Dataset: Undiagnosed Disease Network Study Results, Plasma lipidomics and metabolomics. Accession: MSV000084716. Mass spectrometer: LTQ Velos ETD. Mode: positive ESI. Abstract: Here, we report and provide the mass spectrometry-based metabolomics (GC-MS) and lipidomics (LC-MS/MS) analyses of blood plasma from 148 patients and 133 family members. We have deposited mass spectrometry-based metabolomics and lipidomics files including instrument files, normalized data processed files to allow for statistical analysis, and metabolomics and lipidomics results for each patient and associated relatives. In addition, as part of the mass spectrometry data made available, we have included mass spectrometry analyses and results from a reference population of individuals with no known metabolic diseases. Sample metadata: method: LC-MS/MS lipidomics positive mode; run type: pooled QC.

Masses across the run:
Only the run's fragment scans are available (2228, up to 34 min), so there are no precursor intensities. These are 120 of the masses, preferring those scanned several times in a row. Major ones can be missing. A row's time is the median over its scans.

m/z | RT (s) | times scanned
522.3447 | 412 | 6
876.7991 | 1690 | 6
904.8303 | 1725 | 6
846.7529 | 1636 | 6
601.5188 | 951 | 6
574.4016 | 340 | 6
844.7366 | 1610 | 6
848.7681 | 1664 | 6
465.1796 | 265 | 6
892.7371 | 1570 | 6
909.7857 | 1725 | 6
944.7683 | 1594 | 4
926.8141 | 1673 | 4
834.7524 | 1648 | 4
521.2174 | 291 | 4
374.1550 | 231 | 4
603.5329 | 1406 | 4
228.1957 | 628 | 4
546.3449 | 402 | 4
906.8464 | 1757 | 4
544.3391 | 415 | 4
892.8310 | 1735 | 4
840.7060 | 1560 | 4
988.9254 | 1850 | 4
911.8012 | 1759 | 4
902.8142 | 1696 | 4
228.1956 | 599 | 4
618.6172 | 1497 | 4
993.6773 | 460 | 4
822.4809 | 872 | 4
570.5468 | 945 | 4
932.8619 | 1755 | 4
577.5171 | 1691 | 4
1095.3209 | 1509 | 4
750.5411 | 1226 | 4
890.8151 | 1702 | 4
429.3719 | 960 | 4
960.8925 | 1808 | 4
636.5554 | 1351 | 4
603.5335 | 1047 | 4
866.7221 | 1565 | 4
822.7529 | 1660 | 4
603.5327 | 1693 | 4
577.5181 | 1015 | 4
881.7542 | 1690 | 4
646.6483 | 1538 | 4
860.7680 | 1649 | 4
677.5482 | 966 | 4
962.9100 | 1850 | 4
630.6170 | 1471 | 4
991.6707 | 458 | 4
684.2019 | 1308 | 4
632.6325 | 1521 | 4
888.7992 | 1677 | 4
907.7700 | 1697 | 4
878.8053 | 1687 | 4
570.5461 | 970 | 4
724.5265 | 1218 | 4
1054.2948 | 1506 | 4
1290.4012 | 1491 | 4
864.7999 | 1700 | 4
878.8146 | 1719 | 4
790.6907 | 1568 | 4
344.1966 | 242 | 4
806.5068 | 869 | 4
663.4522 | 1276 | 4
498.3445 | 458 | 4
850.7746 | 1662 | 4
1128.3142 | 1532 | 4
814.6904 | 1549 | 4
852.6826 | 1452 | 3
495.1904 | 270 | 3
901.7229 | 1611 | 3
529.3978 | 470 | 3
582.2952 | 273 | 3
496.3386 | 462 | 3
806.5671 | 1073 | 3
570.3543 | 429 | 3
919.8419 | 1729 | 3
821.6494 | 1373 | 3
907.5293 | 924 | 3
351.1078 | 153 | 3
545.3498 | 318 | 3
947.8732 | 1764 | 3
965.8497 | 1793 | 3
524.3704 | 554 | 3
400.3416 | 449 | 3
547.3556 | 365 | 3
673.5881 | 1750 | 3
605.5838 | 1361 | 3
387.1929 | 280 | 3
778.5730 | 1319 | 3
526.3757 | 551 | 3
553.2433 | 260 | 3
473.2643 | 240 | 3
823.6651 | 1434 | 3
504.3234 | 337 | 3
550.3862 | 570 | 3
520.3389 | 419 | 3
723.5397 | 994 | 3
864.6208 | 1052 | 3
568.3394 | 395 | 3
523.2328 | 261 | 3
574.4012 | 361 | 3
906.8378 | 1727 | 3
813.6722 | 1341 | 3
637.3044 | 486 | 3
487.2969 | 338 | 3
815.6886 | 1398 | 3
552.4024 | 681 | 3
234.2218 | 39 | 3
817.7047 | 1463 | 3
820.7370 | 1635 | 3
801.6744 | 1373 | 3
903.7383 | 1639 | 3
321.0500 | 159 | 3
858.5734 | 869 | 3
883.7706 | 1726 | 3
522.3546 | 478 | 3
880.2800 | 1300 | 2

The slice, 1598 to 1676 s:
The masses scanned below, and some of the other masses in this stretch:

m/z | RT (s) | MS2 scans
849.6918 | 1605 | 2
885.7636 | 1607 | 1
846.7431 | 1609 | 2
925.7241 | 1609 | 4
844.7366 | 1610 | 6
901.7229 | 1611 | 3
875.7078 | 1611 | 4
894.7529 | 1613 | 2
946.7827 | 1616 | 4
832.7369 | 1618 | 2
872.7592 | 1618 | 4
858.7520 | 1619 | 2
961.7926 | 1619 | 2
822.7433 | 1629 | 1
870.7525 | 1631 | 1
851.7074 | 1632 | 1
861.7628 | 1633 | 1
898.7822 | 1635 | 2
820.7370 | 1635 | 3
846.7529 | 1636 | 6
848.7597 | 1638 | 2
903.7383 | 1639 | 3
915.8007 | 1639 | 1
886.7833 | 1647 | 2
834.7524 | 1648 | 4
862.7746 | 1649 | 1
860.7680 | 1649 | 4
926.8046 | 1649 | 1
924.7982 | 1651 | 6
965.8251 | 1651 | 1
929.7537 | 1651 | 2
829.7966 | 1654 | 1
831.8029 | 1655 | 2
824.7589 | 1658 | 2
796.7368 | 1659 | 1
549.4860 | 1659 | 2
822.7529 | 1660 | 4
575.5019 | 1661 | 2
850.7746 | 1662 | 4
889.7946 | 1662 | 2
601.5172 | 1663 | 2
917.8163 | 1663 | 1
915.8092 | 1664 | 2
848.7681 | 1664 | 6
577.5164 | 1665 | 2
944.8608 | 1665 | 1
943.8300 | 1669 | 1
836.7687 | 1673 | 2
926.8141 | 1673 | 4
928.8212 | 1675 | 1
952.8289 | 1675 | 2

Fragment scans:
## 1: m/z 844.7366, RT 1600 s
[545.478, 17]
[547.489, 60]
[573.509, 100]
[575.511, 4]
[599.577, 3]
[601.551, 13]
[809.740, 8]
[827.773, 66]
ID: Ion formula probably C53H98NO6+.

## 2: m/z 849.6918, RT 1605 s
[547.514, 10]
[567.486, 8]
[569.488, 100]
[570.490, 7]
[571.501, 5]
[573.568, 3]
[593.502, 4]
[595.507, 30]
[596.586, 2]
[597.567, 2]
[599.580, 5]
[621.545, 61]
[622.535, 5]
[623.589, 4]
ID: Composition C53H94NaO6+; not identified further. This scan alone may not settle the call.

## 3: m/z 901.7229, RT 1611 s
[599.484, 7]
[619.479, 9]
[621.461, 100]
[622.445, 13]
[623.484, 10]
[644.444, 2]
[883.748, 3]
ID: Composition C57H98NaO6+; not identified further. This scan alone may not settle the call.

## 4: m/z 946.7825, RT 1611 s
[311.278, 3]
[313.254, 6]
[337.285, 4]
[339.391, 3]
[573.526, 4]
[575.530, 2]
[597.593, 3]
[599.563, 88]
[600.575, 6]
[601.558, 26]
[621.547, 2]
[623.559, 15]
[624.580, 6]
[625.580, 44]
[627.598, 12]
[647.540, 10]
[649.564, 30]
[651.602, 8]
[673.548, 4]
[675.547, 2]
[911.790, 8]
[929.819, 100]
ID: Ion formula probably C61H104NO6+. (p = 0.76)

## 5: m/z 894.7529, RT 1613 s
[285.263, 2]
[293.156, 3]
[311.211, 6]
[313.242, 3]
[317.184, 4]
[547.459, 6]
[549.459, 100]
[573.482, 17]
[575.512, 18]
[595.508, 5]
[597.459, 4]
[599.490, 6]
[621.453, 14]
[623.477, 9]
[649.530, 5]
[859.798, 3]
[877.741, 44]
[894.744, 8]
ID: Ion formula probably C57H100NO6+.

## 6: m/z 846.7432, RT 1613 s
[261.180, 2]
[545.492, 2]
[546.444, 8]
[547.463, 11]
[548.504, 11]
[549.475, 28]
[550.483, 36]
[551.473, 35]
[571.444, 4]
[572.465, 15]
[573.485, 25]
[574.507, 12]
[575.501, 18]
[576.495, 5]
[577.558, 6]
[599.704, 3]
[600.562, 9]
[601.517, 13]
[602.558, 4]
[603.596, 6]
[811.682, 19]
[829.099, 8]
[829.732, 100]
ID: Ion formula probably C53H98NO6+. The selected precursor is its M+2 isotope peak.

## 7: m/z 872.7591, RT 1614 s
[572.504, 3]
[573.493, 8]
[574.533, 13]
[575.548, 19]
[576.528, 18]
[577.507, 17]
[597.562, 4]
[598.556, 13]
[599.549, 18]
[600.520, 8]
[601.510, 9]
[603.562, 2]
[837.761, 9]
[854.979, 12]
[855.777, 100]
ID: Composition C55H100NO6+; not identified further. The selected precursor is its M+2 isotope peak.

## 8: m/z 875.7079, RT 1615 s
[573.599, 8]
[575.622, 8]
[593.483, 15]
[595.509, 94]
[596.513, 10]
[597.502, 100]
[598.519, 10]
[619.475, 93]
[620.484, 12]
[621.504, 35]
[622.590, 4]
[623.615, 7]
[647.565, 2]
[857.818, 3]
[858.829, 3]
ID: Ion formula probably C55H96NaO6+. This scan alone may not settle the call. (p = 0.71)

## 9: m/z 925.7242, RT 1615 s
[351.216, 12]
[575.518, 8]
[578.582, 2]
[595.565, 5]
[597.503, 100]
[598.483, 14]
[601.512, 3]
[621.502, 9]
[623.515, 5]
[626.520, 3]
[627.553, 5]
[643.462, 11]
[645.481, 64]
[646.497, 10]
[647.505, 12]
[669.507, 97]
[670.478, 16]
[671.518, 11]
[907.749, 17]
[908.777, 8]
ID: Ion formula probably C59H98NaO6+. (p = 0.56)

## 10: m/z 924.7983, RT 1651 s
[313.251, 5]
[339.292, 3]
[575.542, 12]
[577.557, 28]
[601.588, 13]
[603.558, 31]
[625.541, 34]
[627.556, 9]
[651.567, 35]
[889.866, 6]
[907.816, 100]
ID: Ion formula probably C59H106NO6+. This scan alone may not settle the call.

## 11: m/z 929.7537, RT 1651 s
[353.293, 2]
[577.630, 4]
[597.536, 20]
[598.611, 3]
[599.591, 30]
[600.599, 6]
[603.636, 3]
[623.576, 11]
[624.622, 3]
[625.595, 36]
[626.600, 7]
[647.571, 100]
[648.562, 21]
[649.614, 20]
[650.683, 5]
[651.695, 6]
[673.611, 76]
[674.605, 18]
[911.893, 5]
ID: Composition C59H102NaO6+; not identified further. This scan alone may not settle the call.

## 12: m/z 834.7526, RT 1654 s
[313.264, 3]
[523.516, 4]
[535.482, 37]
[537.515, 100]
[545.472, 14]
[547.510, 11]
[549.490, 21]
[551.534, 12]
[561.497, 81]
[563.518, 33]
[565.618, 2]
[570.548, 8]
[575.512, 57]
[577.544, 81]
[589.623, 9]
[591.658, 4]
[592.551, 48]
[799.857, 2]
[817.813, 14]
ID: Composition C52H100NO6+; not identified further.

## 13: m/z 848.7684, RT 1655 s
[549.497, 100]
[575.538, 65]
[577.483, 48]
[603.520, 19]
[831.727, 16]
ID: Ion formula probably C53H102NO6+. (p = 0.87)

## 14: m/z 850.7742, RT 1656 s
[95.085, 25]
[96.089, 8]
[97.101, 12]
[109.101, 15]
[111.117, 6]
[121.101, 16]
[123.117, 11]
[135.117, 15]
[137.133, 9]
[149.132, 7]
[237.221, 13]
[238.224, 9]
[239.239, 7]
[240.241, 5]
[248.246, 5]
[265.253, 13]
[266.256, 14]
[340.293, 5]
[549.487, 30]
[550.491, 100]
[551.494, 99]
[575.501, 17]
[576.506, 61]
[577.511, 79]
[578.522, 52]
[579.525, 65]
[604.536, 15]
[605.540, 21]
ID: Composition C53H102NO6+; not identified further. The selected precursor is its M+2 isotope peak.

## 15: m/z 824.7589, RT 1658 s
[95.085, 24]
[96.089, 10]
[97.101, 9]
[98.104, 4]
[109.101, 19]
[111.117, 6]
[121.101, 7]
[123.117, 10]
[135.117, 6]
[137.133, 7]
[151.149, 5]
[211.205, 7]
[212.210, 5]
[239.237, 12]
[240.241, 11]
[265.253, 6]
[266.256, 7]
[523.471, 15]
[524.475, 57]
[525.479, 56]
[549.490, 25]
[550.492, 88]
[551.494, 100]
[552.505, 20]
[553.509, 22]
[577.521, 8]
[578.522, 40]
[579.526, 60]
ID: Composition C51H100NO6+; not identified further. The selected precursor is its M+2 isotope peak.

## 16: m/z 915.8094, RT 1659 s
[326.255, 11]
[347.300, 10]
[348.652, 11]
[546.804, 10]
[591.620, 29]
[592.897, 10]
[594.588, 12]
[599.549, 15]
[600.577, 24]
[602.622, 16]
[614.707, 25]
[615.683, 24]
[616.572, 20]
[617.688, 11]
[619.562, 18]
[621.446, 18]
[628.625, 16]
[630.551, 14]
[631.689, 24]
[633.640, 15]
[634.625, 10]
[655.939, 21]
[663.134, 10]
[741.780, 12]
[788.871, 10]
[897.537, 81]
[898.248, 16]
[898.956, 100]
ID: Ion formula probably C57H107N2O6+. This ion alone may not settle the call.

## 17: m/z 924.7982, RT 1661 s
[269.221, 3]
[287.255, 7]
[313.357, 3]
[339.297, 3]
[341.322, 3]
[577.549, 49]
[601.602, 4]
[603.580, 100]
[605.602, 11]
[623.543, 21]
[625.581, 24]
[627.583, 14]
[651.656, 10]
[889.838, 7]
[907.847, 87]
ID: Ion formula probably C59H106NO6+. This scan alone may not settle the call.

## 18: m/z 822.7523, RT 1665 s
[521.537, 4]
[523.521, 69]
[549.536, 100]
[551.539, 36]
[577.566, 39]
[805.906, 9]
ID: Ion formula probably C51H100NO6+. This scan alone may not settle the call.

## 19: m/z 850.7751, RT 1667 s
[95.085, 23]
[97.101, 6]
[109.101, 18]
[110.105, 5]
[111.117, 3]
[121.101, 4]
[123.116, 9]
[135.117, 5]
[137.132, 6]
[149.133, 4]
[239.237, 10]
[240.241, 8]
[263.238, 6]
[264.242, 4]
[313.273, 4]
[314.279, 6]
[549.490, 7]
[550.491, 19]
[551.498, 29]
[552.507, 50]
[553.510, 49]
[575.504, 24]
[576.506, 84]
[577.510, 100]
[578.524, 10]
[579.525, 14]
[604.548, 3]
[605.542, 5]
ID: Composition C53H102NO6+; not identified further. The selected precursor is its M+2 isotope peak.

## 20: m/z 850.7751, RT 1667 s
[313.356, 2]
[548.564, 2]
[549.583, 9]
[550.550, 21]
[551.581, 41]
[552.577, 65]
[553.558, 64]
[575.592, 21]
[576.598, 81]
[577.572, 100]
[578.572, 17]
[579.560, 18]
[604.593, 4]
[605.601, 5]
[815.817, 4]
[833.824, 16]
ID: Composition C53H102NO6+; not identified further. The selected precursor is its M+2 isotope peak.

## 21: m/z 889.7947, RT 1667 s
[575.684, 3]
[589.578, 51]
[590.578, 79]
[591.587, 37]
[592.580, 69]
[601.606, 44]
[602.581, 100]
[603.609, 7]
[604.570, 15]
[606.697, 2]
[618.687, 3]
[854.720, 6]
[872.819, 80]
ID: Ion formula probably C55H105N2O6+. This ion alone may not settle the call.

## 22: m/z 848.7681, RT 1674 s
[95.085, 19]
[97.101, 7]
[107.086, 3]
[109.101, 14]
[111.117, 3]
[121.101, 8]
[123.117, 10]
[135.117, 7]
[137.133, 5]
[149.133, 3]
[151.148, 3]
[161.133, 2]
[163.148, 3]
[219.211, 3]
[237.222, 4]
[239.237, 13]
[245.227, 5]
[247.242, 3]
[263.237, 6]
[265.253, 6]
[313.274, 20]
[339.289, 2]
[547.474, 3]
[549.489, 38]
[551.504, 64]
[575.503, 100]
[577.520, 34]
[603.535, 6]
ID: triacylglycerol; TG 50:2; C53H98O6; [M+NH4]+.

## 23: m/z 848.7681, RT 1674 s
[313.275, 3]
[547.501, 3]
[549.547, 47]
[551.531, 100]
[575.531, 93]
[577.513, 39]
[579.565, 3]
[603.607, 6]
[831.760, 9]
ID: Ion formula probably C53H102NO6+.

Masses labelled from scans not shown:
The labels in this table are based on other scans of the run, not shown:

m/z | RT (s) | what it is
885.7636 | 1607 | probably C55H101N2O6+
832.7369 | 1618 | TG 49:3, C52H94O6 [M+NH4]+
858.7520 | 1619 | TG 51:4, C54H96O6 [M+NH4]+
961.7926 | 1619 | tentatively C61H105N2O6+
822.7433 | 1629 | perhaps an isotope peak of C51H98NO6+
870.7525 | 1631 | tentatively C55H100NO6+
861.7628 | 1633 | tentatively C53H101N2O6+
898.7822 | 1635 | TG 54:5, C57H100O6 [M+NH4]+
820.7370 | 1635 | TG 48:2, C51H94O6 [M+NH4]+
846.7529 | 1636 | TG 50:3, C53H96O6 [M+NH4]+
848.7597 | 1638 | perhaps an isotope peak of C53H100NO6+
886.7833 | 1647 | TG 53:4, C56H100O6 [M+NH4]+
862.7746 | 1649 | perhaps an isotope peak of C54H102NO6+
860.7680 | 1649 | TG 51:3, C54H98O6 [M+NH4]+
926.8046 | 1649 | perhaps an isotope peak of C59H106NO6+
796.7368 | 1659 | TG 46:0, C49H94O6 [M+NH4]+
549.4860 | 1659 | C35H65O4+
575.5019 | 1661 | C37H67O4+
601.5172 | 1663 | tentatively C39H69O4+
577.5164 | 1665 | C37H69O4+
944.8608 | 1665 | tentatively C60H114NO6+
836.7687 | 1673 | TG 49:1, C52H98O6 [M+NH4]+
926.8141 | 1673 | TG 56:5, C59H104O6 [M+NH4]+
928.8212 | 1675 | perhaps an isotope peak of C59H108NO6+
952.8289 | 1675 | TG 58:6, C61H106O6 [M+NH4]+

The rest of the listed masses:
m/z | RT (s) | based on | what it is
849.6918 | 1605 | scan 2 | probably C53H94NaO6+
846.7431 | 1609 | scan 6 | perhaps an isotope peak of C53H98NO6+
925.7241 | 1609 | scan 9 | tentatively C59H98NaO6+
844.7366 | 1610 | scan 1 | tentatively C53H98NO6+
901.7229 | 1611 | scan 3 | probably C57H98NaO6+
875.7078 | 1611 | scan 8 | tentatively C55H96NaO6+
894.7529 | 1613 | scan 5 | tentatively C57H100NO6+
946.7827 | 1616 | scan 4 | tentatively C61H104NO6+
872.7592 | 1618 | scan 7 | perhaps an isotope peak of C55H100NO6+
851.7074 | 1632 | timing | probably [M+Na]+ of the molecule that gives 846.7529 (TG 50:3)
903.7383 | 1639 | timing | probably [M+Na]+ of the molecule that gives 898.7822 (TG 54:5)
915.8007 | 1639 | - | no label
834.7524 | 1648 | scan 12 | probably C52H100NO6+
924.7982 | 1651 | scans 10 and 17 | tentatively C59H106NO6+
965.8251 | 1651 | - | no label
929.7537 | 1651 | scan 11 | probably C59H102NaO6+
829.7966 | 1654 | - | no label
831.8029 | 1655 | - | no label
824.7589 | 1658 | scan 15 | perhaps an isotope peak of C51H100NO6+
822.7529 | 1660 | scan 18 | tentatively C51H100NO6+
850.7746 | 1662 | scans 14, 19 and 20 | perhaps an isotope peak of C53H102NO6+
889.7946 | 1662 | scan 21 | tentatively C55H105N2O6+
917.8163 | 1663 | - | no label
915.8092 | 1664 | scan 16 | tentatively C57H107N2O6+
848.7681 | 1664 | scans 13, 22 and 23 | TG 50:2, C53H98O6 [M+NH4]+
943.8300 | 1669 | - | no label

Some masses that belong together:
- At 1635 s, 2 masses probably come from one molecule, TG 54:5 (C57H100O6): 898.7822 [M+NH4]+ and 903.7383 [M+Na]+.
- At 1636 s, 2 masses probably come from one molecule, TG 50:3 (C53H96O6): 846.7529 [M+NH4]+ and 851.7074 [M+Na]+.